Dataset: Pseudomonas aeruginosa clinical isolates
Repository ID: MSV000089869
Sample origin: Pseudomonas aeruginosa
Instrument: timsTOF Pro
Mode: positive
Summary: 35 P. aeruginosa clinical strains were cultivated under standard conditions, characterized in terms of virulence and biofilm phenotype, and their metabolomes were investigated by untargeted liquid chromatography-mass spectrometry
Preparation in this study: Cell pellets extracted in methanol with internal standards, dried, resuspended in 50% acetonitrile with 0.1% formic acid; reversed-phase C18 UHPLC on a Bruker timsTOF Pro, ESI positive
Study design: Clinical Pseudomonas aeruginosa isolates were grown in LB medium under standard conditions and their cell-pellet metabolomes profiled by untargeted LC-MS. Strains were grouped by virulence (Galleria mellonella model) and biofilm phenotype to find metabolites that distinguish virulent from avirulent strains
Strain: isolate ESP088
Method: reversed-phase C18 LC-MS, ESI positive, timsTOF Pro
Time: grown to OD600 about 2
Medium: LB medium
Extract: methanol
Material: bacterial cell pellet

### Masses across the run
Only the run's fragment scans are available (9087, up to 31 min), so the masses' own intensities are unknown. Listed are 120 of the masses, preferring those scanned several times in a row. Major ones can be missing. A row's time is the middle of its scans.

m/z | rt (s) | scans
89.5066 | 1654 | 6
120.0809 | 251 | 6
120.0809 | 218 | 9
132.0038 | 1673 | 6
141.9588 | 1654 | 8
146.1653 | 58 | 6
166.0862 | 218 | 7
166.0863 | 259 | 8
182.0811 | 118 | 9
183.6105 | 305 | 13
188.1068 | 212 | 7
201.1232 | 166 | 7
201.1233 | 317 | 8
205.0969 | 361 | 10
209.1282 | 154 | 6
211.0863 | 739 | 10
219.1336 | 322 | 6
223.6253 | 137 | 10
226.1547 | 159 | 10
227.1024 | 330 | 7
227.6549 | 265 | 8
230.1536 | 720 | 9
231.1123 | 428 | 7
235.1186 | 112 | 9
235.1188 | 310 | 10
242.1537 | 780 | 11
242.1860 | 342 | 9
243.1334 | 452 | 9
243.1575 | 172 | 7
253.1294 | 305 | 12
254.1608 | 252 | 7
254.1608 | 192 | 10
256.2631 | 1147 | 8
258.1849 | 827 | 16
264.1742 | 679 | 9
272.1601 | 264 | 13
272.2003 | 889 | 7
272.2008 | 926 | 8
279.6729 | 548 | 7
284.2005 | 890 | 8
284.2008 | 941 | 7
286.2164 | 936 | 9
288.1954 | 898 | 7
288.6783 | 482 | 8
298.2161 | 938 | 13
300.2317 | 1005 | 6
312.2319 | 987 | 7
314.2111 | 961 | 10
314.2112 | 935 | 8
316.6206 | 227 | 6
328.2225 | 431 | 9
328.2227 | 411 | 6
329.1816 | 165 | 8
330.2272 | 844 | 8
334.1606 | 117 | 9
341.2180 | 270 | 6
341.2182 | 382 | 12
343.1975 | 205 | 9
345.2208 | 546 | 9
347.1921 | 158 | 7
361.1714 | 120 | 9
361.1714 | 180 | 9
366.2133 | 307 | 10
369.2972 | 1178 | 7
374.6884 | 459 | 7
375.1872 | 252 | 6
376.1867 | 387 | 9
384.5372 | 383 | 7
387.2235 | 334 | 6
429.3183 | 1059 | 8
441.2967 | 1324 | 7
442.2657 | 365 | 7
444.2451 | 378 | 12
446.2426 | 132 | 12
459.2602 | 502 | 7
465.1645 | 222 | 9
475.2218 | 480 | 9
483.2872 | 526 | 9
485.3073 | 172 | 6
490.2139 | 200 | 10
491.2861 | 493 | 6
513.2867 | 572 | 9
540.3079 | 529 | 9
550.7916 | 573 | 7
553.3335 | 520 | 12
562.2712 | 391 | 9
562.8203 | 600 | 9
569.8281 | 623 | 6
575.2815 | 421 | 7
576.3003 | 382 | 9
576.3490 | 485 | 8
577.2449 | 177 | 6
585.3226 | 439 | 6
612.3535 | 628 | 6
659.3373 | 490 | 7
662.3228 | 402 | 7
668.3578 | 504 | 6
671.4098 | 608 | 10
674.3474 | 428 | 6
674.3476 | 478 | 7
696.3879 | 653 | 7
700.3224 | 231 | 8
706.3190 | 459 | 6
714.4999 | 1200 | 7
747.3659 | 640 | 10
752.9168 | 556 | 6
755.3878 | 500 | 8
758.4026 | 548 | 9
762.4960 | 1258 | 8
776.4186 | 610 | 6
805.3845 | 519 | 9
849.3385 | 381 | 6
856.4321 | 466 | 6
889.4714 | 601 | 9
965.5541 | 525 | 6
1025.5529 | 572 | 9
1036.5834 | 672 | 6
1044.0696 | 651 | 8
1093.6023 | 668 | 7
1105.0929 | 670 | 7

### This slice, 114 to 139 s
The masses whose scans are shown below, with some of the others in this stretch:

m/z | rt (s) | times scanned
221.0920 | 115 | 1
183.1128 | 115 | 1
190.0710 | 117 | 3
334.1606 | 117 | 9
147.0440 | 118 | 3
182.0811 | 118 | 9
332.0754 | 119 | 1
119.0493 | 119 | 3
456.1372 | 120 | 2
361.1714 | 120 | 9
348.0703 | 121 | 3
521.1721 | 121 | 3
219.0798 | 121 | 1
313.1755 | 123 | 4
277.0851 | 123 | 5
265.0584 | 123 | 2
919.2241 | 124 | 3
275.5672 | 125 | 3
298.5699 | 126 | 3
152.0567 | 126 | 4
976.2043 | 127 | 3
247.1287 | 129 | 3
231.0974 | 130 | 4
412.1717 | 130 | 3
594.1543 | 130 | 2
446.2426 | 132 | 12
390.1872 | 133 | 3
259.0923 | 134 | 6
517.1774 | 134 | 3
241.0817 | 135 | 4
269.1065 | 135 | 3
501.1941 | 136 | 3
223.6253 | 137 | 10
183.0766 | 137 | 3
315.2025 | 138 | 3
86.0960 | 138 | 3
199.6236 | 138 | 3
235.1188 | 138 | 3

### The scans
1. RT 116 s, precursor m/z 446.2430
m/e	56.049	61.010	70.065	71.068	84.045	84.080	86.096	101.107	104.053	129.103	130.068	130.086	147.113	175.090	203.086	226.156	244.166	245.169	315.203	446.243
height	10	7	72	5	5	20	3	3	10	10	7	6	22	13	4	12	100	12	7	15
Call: Likely formula C19H35N5O5S ([M+H]+, ion C19H36N5O5S+). Confidence 0.99. Class: Polypeptides.
Peaks: 446.243 C19H36N5O5S+ (precursor) | 315.203 C14H27N4O4+ | 244.166 C11H22N3O3+ | 226.156 C11H20N3O2+ | 175.090 C7H15N2OS+ | 147.113 C6H15N2O2+ | 130.086 C6H12NO2+ | 130.068 C6H12NS+ | 129.103 C6H13N2O+ | 104.053 C4H10NS+ | 84.080 C5H10N+ | 84.045 C4H6NO+ | 70.065 C4H8N+ | 61.010 C2H5S+ | 56.049 C3H6N+
Structure candidates for C19H35N5O5S [M+H]+, most likely first: CSCCC(N)C(=O)NC(C)C(=O)N1CCCC1C(=O)NC(CCCCN)C(=O)O (in silico): 23% | not listed: 77%

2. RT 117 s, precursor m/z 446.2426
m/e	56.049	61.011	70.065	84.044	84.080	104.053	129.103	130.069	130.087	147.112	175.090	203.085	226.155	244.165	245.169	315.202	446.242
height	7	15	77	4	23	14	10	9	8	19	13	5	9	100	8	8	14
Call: Likely formula C19H35N5O5S ([M+H]+, ion C19H36N5O5S+). Confidence 0.99. Class: Polypeptides.
Peaks: 446.242 C19H36N5O5S+ (precursor) | 315.202 C14H27N4O4+ | 244.165 C11H22N3O3+ | 226.155 C11H20N3O2+ | 175.090 C7H15N2OS+ | 147.112 C6H15N2O2+ | 130.087 C6H12NO2+ | 130.069 C6H12NS+ | 104.053 C4H10NS+ | 84.080 C5H10N+ | 84.044 C4H6NO+ | 70.065 C4H8N+ | 61.011 C2H5S+ | 56.049 C3H6N+
Structure candidates for C19H35N5O5S [M+H]+, most likely first: CSCCC(N)C(=O)NC(C)C(=O)N1CCCC1C(=O)NC(CCCCN)C(=O)O (in silico): 23% | not listed: 77%

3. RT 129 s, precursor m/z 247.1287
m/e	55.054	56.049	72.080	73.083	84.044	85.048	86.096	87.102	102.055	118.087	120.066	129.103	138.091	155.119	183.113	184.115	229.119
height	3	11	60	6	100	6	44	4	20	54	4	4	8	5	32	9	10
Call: [M+H]+ of C10H18N2O5; a weak lead is H-glu-val-oh, CC(C)C(NC(=O)C(N)CCC(=O)O)C(=O)O or something close to it. Confidence 0.63. Class: Carboxylic acids and derivatives.
Peaks: 229.119 C10H17N2O4+ (loss of H2O) | 183.113 C9H15N2O2+ (loss of CH2O2 + H2O) | 155.119 C8H15N2O+ (loss of C2H4O4) | 138.091 C8H12NO+ | 118.087 C5H12NO2+ | 102.055 C4H8NO2+ | 86.096 C5H12N+ | 84.044 C4H6NO+ | 72.080 C4H10N+ | 56.049 C3H6N+

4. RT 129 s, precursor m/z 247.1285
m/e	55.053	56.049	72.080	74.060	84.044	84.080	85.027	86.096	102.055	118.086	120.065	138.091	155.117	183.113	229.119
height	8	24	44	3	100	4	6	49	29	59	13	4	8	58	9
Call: [M+H]+ of C10H18N2O5; a weak lead is H-glu-val-oh, CC(C)C(NC(=O)C(N)CCC(=O)O)C(=O)O or something close to it. Confidence 0.64.
Peaks: 229.119 C10H17N2O4+ (loss of H2O) | 183.113 C9H15N2O2+ (loss of CH2O2 + H2O) | 120.065 C4H10NO3+ | 118.086 C5H12NO2+ | 102.055 C4H8NO2+ | 86.096 C5H12N+ | 84.044 C4H6NO+ | 72.080 C4H10N+ | 56.049 C3H6N+ | 55.053 C4H7+

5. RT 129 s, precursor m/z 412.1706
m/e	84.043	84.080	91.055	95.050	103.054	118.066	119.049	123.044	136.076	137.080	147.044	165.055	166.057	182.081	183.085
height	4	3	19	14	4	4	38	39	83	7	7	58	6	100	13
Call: Likely formula C18H25N3O8 ([M+H]+, ion C18H26N3O8+). Confidence 0.94.
Peaks: 182.081 C9H12NO3+ | 165.055 C9H9O3+ | 147.044 C9H7O2+ | 136.076 C8H10NO+ | 123.044 C7H7O2+ | 119.049 C8H7O+ | 95.050 C6H7O+ | 91.055 C7H7+

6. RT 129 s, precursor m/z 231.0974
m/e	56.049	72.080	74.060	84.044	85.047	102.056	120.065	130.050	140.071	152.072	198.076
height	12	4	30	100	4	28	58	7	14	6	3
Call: Ion formula C9H15N2O5+; adduct and structure open. Confidence 1.00. Class: Carboxylic acids and derivatives.
Peaks: 152.072 C8H10NO2+ (loss of CH5NO3) | 140.071 C7H10NO2+ (loss of C2H5NO3) | 130.050 C5H8NO3+ | 120.065 C4H10NO3+ | 102.056 C4H8NO2+ | 84.044 C4H6NO+ | 74.060 C3H8NO+ | 56.049 C3H6N+
Structure candidates, most likely first: CC(O)C(NC(=O)C1CCC(=O)N1)C(=O)O as [M+H]+: 25% | Glu-Thr, CC(O)C(NC(=O)C(N)CCC(=O)O)C(=O)O as [M+H-H2O]+: 20% | gamma-glutamylthreonine, CC(O)C(NC(=O)CCC(N)C(=O)O)C(=O)O as [M+H-H2O]+: 4% | not listed: 51%

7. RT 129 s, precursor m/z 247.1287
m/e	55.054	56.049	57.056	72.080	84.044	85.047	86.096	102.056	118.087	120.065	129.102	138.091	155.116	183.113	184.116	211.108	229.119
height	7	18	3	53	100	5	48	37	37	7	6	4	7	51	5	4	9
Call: [M+H]+ of C10H18N2O5; a weak lead is H-glu-val-oh, CC(C)C(NC(=O)C(N)CCC(=O)O)C(=O)O or something close to it. Confidence 0.63. Class: Carboxylic acids and derivatives.
Peaks: 229.119 C10H17N2O4+ (loss of H2O) | 183.113 C9H15N2O2+ (loss of CH2O2 + H2O) | 138.091 C8H12NO+ | 129.102 C6H13N2O+ | 120.065 C4H10NO3+ | 118.087 C5H12NO2+ | 86.096 C5H12N+ | 84.044 C4H6NO+ | 72.080 C4H10N+ | 56.049 C3H6N+ | 55.054 C4H7+

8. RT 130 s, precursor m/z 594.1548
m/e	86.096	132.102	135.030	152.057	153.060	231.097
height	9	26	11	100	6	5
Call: Tentative composition C19H29N7O13P+. Confidence 0.83. Class: Purine nucleotides.
Peaks: 152.057 C5H6N5O+ | 135.030 C5H3N4O+ | 132.102 C6H14NO2+ | 86.096 C5H12N+

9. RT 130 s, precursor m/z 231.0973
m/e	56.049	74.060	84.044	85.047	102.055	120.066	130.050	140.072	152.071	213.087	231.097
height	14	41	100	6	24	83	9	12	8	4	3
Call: Ion formula C9H15N2O5+; adduct and structure open. Confidence 1.00.
Peaks: 231.097 C9H15N2O5+ (precursor) | 213.087 C9H13N2O4+ (loss of H2O) | 152.071 C8H10NO2+ (loss of CH5NO3) | 140.072 C7H10NO2+ (loss of C2H5NO3) | 130.050 C5H8NO3+ | 120.066 C4H10NO3+ | 102.055 C4H8NO2+ | 84.044 C4H6NO+ | 74.060 C3H8NO+ | 56.049 C3H6N+
Structure candidates, most likely first: CC(O)C(NC(=O)C1CCC(=O)N1)C(=O)O as [M+H]+: 25% | Glu-Thr, CC(O)C(NC(=O)C(N)CCC(=O)O)C(=O)O as [M+H-H2O]+: 20% | gamma-glutamylthreonine, CC(O)C(NC(=O)CCC(N)C(=O)O)C(=O)O as [M+H-H2O]+: 4% | not listed: 51%

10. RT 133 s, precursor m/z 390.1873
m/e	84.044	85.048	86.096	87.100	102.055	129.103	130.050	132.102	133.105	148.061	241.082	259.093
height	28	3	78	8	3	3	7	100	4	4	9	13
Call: [M+H]+ of C16H27N3O8; a weak lead is Glu-Glu-Ile, CCC(C)C(NC(=O)C(CCC(=O)O)NC(=O)C(N)CCC(=O)O)C(=O)O or something close to it. Confidence 0.50.
Peaks: 259.093 C10H15N2O6+ | 241.082 C10H13N2O5+ | 132.102 C6H14NO2+ | 130.050 C5H8NO3+ | 86.096 C5H12N+ | 84.044 C4H6NO+
Structure candidates for C16H27N3O8 [M+H]+, most likely first: Glu-Glu-Ile, CCC(C)C(NC(=O)C(CCC(=O)O)NC(=O)C(N)CCC(=O)O)C(=O)O: 30% | Glu-Glu-Leu, CC(C)CC(NC(=O)C(CCC(=O)O)NC(=O)C(N)CCC(=O)O)C(=O)O: 10% | Glu-Ile-Glu, CCC(C)C(NC(=O)C(N)CCC(=O)O)C(=O)NC(CCC(=O)O)C(=O)O: 3% | not listed: 57%

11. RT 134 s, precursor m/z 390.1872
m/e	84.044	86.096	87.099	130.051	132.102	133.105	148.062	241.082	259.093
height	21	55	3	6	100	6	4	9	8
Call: [M+H]+ of C16H27N3O8; a weak lead is Glu-Glu-Ile, CCC(C)C(NC(=O)C(CCC(=O)O)NC(=O)C(N)CCC(=O)O)C(=O)O or something close to it. Confidence 0.50.
Peaks: 259.093 C10H15N2O6+ | 241.082 C10H13N2O5+ | 132.102 C6H14NO2+ | 130.051 C5H8NO3+ | 86.096 C5H12N+ | 84.044 C4H6NO+
Structure candidates for C16H27N3O8 [M+H]+, most likely first: Glu-Glu-Ile, CCC(C)C(NC(=O)C(CCC(=O)O)NC(=O)C(N)CCC(=O)O)C(=O)O: 30% | Glu-Glu-Leu, CC(C)CC(NC(=O)C(CCC(=O)O)NC(=O)C(N)CCC(=O)O)C(=O)O: 10% | Glu-Ile-Glu, CCC(C)C(NC(=O)C(N)CCC(=O)O)C(=O)NC(CCC(=O)O)C(=O)O: 3% | not listed: 57%

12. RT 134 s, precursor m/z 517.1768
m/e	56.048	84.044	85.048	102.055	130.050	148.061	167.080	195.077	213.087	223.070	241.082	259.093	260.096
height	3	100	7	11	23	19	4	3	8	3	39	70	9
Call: Ion formula C20H29N4O12+; adduct and structure open. Confidence 0.92. Class: Carboxylic acids and derivatives.
Peaks: 259.093 C10H15N2O6+ | 241.082 C10H13N2O5+ | 213.087 C9H13N2O4+ | 148.061 C5H10NO4+ | 130.050 C5H8NO3+ | 102.055 C4H8NO2+ | 84.044 C4H6NO+

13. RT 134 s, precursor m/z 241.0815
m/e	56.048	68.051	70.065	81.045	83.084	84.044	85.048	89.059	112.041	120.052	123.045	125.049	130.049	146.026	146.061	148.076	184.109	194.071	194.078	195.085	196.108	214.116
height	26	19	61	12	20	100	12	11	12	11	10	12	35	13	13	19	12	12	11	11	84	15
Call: Tentative composition C10H13N2O5+. Confidence 0.60.
Peaks: 148.076 C9H10NO+ (loss of CH3NO4) | 146.061 C9H8NO+ (loss of CH5NO4) | 130.049 C5H8NO3+ | 89.059 C4H9O2+ | 84.044 C4H6NO+ | 81.045 C4H5N2+ | 70.065 C4H8N+

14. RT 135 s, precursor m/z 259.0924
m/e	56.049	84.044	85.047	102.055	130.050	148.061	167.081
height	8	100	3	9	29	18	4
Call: [M+H-H2O]+ of C10H16N2O7; a weak lead is Glu-glu, NC(CCC(=O)O)C(=O)NC(CCC(=O)O)C(=O)O or something close to it. Confidence 0.53. Class: Carboxylic acids and derivatives.
Peaks: 148.061 C5H10NO4+ | 130.050 C5H8NO3+ | 102.055 C4H8NO2+ | 84.044 C4H6NO+ | 56.049 C3H6N+

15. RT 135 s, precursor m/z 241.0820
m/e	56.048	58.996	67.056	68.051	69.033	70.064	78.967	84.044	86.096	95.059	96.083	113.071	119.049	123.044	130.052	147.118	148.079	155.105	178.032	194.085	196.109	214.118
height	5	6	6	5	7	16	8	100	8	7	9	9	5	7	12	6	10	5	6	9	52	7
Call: Comes out with scan 14, and the two masses fit one molecule, C10H16N2O7, as [M+H-H2O]+ there and [M+H-2H2O]+ here. So this ion is probably C10H13N2O5+.
Peaks: 130.052 C8H6N2+• | 123.044 C7H7O2+ | 119.049 C8H7O+ | 113.071 C5H9N2O+ | 84.044 C4H6NO+ | 70.064 C4H8N+ | 69.033 C4H5O+

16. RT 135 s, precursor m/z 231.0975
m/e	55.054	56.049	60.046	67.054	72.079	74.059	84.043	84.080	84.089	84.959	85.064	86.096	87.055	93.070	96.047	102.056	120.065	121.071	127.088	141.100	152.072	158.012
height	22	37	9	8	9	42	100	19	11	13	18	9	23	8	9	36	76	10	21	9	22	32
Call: Ion formula C9H15N2O5+; adduct and structure open. This scan alone may not settle the call.

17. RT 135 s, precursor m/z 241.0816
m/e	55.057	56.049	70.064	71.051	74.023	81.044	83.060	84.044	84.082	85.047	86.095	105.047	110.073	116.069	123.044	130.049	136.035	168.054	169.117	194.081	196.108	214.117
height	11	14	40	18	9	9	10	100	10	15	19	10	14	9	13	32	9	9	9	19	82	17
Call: Comes out with scan 14, and together they fit one molecule, C10H16N2O7, as [M+H-H2O]+ there and [M+H-2H2O]+ here. That would make the ion C10H13N2O5+.

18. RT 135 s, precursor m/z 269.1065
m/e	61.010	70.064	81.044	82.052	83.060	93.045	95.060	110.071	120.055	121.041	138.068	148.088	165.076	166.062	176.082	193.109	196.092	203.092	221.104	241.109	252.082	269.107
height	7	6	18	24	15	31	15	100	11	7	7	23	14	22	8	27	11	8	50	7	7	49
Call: Likely formula C11H16N4O2S ([M+H]+, ion C11H17N4O2S+). Confidence 0.94. Class: Carboxylic acids and derivatives.
Peaks: 269.107 C11H17N4O2S+ (precursor) | 221.104 C10H13N4O2+ (loss of CH4S) | 203.092 C10H11N4O+ | 193.109 C9H13N4O+ (loss of C2H4OS) | 176.082 C9H10N3O+ (loss of C2H7NOS) | 166.062 C7H8N3O2+ | 120.055 C6H6N3+ | 110.071 C5H8N3+ | 95.060 C5H7N2+ | 93.045 C5H5N2+ | 83.060 C4H7N2+ | 81.044 C4H5N2+ | 70.064 C4H8N+ | 61.010 C2H5S+
Structure candidates for C11H16N4O2S [M+H]+, most likely first: CSCCC1NC(=O)C(Cc2cnc[nH]2)NC1=O (in silico): 17% | not listed: 83%

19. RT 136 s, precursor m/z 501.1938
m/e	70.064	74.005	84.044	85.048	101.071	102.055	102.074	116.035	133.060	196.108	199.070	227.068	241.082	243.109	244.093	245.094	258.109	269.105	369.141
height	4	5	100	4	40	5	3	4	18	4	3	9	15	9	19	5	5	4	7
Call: Likely formula C19H28N6O10 ([M+H]+, ion C19H29N6O10+). Confidence 0.97. Class: Polypeptides.
Peaks: 369.141 C15H21N4O7+ | 258.109 C10H16N3O5+ | 244.093 C9H14N3O5+ | 243.109 C9H15N4O4+ | 241.082 C10H13N2O5+ | 227.068 C10H7N6O+ | 133.060 C4H9N2O3+ | 116.035 C4H6NO3+ | 102.055 C4H8NO2+ | 101.071 C4H9N2O+ | 84.044 C4H6NO+
Structure candidates for C19H28N6O10 [M+H]+, most likely first: NC(=O)CCC(NC(=O)C(CCC(=O)O)NC(=O)C1CCC(=O)N1)C(=O)NC(CC(N)=O)C(=O)O (in silico): 22% | not listed: 78%

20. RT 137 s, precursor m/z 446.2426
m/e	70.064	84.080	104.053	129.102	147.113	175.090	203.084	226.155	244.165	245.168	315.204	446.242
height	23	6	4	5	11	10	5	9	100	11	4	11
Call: Likely formula C19H35N5O5S ([M+H]+, ion C19H36N5O5S+). Confidence 0.99. Class: Polypeptides.
Peaks: 446.242 C19H36N5O5S+ (precursor) | 315.204 C14H27N4O4+ | 244.165 C11H22N3O3+ | 226.155 C11H20N3O2+ | 203.084 C8H15N2O2S+ | 175.090 C7H15N2OS+ | 147.113 C6H15N2O2+ | 129.102 C6H13N2O+ | 84.080 C5H10N+ | 70.064 C4H8N+
Structure candidates for C19H35N5O5S [M+H]+, most likely first: CSCCC(N)C(=O)NC(C)C(=O)N1CCCC1C(=O)NC(CCCCN)C(=O)O (in silico): 23% | not listed: 77%

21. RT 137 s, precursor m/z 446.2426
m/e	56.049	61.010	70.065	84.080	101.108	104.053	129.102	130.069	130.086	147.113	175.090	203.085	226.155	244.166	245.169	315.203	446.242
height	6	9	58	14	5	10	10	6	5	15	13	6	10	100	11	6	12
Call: Likely formula C19H35N5O5S ([M+H]+, ion C19H36N5O5S+). Confidence 0.99. Class: Polypeptides.
Peaks: 446.242 C19H36N5O5S+ (precursor) | 315.203 C14H27N4O4+ | 244.166 C11H22N3O3+ | 226.155 C11H20N3O2+ | 175.090 C7H15N2OS+ | 147.113 C6H15N2O2+ | 130.086 C6H12NO2+ | 130.069 C6H12NS+ | 129.102 C6H13N2O+ | 104.053 C4H10NS+ | 101.108 C5H13N2+ | 84.080 C5H10N+ | 70.065 C4H8N+ | 61.010 C2H5S+ | 56.049 C3H6N+
Structure candidates for C19H35N5O5S [M+H]+, most likely first: CSCCC(N)C(=O)NC(C)C(=O)N1CCCC1C(=O)NC(CCCCN)C(=O)O (in silico): 23% | not listed: 77%

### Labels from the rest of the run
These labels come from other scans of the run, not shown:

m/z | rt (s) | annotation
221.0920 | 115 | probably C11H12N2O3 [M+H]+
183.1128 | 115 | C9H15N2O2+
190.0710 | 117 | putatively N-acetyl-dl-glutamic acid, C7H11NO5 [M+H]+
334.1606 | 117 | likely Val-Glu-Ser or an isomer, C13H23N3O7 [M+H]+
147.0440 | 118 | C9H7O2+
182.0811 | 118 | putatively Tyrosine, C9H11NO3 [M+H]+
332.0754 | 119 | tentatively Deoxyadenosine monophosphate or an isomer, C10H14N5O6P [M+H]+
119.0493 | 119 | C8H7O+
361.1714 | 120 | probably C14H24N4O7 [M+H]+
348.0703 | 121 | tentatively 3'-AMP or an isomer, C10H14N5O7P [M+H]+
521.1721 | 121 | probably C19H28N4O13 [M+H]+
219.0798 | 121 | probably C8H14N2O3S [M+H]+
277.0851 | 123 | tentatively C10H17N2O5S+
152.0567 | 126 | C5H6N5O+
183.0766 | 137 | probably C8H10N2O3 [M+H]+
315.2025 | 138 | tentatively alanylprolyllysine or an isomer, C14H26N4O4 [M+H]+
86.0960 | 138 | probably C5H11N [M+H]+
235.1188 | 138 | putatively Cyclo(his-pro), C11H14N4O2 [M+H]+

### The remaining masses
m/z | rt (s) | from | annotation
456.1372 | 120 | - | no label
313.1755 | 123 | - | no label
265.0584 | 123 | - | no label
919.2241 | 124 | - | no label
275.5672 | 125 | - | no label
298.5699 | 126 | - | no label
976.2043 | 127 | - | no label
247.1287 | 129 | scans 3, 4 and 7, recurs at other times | tentatively H-glu-val-oh or an isomer, C10H18N2O5 [M+H]+ (perhaps background, or a peak's tail)
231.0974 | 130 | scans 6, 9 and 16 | C9H15N2O5+
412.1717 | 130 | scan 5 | probably C18H25N3O8 [M+H]+
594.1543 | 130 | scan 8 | tentatively C19H29N7O13P+
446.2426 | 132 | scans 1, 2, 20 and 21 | probably C19H35N5O5S [M+H]+
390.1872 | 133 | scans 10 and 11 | tentatively Glu-Glu-Ile or an isomer, C16H27N3O8 [M+H]+
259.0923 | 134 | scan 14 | tentatively Glu-glu or an isomer, C10H16N2O7 [M+H-H2O]+
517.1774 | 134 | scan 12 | C20H29N4O12+
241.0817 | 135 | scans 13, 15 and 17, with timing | probably [M+H-2H2O]+ of the molecule that gives 259.0923 (tentatively Glu-glu or an isomer)
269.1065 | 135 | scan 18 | probably C11H16N4O2S [M+H]+
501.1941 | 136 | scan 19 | probably C19H28N6O10 [M+H]+
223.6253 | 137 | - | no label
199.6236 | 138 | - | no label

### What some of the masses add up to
- At 134 s, 2 masses probably come from one molecule, tentatively Glu-glu or an isomer (C10H16N2O7): 259.0923 [M+H-H2O]+ and 241.0817 [M+H-2H2O]+.